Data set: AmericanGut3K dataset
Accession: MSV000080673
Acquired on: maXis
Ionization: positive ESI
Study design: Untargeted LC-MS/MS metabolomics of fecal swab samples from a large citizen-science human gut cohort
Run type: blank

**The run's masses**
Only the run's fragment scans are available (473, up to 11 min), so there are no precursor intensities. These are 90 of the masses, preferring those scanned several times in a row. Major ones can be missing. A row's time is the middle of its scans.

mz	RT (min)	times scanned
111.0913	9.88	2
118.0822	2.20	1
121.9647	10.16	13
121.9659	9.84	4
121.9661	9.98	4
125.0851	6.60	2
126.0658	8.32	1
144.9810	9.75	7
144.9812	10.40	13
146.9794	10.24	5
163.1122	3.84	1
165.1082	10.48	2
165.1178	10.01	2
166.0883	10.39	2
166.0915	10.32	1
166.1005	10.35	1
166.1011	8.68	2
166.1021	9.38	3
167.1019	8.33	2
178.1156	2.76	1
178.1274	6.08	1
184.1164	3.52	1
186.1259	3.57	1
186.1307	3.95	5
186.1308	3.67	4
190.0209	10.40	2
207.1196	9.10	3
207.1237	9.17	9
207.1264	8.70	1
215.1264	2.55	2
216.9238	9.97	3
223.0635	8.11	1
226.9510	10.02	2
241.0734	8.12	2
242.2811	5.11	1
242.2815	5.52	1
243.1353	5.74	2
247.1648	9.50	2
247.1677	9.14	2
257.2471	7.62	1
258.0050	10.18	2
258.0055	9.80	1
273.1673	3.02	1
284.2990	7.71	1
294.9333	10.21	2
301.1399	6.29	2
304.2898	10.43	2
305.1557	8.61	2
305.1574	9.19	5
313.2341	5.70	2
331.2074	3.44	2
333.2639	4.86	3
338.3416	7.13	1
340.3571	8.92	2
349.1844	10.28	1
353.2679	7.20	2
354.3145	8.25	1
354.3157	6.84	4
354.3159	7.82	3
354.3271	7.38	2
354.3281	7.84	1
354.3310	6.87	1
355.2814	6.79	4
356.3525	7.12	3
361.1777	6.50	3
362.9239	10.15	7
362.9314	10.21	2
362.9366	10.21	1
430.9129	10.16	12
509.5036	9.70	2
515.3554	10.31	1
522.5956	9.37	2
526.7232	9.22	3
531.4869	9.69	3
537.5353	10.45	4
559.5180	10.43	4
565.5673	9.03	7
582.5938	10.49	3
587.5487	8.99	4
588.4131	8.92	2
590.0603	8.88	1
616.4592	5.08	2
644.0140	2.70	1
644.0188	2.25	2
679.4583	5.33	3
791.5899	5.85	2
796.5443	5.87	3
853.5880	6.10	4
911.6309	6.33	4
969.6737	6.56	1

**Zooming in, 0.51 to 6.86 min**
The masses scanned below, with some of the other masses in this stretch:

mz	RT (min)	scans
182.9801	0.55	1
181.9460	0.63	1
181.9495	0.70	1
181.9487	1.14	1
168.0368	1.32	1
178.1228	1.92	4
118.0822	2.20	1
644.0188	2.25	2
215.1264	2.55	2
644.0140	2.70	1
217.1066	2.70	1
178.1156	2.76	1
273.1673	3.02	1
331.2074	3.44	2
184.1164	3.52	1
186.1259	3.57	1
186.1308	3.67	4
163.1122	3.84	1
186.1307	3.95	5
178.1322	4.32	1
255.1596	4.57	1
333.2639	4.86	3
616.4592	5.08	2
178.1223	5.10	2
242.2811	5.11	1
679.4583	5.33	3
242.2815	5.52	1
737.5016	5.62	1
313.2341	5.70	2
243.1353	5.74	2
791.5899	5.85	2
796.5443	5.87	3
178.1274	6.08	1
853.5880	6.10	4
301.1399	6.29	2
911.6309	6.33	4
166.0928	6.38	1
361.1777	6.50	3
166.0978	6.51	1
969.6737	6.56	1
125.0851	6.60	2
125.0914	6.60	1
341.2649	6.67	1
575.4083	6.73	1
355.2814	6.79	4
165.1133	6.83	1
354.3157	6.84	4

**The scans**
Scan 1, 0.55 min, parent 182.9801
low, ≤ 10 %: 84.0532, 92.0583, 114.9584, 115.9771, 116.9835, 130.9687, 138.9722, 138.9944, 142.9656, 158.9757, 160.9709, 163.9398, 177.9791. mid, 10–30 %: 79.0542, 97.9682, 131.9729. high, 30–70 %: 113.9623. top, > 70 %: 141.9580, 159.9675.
Likely inorganic or metal-containing ion. (p = 0.80)

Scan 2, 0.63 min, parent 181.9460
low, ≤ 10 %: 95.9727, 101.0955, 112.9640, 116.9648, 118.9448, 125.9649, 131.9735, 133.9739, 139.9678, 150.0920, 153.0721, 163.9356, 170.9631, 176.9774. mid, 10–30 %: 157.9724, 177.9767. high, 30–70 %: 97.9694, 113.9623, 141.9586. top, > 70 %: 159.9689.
Likely inorganic or metal-containing ion. (p = 0.80)

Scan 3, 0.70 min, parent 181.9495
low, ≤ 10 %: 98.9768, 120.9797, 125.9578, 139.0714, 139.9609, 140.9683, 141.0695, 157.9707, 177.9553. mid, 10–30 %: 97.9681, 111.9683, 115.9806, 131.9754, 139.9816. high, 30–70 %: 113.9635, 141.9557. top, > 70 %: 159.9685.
Likely inorganic or metal-containing ion. (p = 0.80)

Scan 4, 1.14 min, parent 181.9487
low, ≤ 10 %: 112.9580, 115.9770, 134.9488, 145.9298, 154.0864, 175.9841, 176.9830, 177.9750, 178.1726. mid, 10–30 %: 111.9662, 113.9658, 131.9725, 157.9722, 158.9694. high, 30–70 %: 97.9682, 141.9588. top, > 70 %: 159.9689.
Likely inorganic or metal-containing ion. (p = 0.80)

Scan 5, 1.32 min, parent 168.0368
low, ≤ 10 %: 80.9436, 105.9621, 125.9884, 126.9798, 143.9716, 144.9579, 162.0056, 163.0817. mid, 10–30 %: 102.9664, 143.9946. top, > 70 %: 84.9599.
Likely inorganic or metal-containing ion. A better scan would help confirm this. (p = 0.78)

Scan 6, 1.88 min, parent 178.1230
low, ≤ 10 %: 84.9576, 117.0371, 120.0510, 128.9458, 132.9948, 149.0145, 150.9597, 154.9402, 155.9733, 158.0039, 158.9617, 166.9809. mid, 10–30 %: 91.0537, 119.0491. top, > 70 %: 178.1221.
Ion formula C11H16NO+; adduct and structure open.

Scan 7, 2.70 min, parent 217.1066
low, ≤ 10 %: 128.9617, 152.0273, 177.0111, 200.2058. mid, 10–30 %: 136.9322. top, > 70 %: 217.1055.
Tentative composition C9H14N4NaO+. A better scan would help confirm this.

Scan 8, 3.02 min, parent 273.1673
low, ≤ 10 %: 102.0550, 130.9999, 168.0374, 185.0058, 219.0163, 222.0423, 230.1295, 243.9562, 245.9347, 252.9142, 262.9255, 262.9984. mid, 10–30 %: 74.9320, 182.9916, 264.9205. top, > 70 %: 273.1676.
Tentative composition C12H26NaO5+. A better scan would help confirm this.

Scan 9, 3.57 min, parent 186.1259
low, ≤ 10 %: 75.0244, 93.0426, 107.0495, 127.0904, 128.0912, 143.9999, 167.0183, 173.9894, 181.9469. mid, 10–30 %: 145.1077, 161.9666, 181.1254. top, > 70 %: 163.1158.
No annotation.

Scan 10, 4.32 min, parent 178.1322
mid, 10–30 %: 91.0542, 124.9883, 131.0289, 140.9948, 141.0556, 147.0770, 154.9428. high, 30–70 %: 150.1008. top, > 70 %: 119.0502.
Losses from the precursor: C2H4 to 150.1008. By mass alone: 91.0542 C7H7+. Often a marker: 91.0542 (benzyl or tropylium); isomers are possible.

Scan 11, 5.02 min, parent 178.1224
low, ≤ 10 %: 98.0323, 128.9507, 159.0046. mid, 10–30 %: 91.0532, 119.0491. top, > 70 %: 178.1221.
Ion formula C11H16NO+; adduct and structure open. (p = 1.00).
Annotated peaks:
  91.0532: C7H7+ (C4H9NO lost)
  119.0491: C8H7O+ (C3H9N lost)
  178.1221: C11H16NO+ (precursor)

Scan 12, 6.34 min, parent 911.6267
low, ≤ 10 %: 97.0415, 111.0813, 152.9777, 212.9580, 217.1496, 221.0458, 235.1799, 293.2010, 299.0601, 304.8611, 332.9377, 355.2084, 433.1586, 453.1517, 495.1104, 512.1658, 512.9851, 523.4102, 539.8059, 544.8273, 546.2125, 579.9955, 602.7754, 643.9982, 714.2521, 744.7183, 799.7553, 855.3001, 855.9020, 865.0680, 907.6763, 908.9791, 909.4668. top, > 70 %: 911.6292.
Tentative composition C45H92NaO16+. Another ion of the same compound would help confirm this.

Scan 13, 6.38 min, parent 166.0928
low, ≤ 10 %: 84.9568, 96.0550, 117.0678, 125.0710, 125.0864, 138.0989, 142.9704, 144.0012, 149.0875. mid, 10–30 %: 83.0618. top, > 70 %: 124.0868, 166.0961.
Unassigned.

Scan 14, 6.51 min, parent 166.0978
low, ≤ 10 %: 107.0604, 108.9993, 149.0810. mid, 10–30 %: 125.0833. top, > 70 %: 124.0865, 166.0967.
Tentative composition C8H12N3O+. A better scan would help confirm this. (p = 0.69).
Annotated peaks:
  107.0604: C6H7N2+ (C2H5NO lost)
  124.0865: C6H10N3+ (C2H2O lost)
  166.0967: C8H12N3O+ (precursor)

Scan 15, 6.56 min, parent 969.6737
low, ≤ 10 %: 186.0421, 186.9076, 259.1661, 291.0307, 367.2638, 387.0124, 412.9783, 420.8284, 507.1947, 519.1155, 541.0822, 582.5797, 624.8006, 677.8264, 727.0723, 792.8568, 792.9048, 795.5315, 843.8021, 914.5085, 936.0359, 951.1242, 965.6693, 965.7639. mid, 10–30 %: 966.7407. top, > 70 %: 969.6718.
Tentative composition C48H98NaO17+. Another ion of the same compound would help confirm this.

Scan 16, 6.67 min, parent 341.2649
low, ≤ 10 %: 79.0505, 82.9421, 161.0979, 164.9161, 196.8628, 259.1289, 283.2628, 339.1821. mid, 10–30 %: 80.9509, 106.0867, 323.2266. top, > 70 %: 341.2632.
Tentative composition C18H38NaO4+. Another ion of the same compound would help confirm this.

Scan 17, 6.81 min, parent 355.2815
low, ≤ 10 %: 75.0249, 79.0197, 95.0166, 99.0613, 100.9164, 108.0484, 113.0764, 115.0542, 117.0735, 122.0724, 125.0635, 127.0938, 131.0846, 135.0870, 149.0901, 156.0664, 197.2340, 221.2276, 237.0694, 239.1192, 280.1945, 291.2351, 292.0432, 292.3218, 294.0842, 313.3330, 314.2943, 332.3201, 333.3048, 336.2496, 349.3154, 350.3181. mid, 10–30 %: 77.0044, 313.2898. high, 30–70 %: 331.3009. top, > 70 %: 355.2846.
Ion formula C21H39O4+; adduct and structure open. A better scan would help confirm this.

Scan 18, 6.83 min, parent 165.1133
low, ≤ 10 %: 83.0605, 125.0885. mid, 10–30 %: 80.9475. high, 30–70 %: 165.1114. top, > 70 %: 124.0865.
Ion formula C8H13N4+; adduct and structure open. (p = 0.99).
Annotated peaks:
  83.0605: C4H7N2+ (C4H6N2 lost)
  124.0865: C6H10N3+ (C2H3N lost)
  165.1114: C8H13N4+ (precursor)

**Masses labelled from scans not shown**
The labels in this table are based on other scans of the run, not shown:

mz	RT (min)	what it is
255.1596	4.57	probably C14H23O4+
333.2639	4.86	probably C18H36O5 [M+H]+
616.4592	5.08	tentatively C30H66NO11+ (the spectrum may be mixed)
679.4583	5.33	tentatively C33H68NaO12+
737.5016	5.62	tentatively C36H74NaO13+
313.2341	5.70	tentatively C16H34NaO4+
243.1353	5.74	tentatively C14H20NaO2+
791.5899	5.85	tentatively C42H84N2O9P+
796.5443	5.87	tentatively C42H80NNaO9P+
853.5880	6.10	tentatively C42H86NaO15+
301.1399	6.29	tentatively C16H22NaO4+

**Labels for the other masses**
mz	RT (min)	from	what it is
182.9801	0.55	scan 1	probably an inorganic or metal-containing ion
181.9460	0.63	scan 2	probably an inorganic or metal-containing ion
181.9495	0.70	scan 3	probably an inorganic or metal-containing ion
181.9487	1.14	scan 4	probably an inorganic or metal-containing ion
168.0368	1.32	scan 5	probably an inorganic or metal-containing ion
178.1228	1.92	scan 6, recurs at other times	probably C11H16NO+ (perhaps background, or a peak's tail)
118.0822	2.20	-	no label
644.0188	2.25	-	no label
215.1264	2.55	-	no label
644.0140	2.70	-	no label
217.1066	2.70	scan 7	tentatively C9H14N4NaO+
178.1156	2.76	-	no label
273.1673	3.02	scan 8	tentatively C12H26NaO5+
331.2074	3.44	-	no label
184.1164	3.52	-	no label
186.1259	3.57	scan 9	no label
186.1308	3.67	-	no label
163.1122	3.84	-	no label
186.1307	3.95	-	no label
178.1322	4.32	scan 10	no label
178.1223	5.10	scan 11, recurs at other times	C11H16NO+ (perhaps background, or a peak's tail)
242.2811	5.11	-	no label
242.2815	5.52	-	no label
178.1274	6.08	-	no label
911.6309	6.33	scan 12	tentatively C45H92NaO16+
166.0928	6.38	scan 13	no label
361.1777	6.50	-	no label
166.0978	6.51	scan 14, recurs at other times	tentatively C8H12N3O+ (perhaps background, or a peak's tail)
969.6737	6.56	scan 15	tentatively C48H98NaO17+
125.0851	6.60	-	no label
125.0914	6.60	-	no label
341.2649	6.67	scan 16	tentatively C18H38NaO4+
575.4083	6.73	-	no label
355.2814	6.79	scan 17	probably C21H39O4+
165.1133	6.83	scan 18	C8H13N4+
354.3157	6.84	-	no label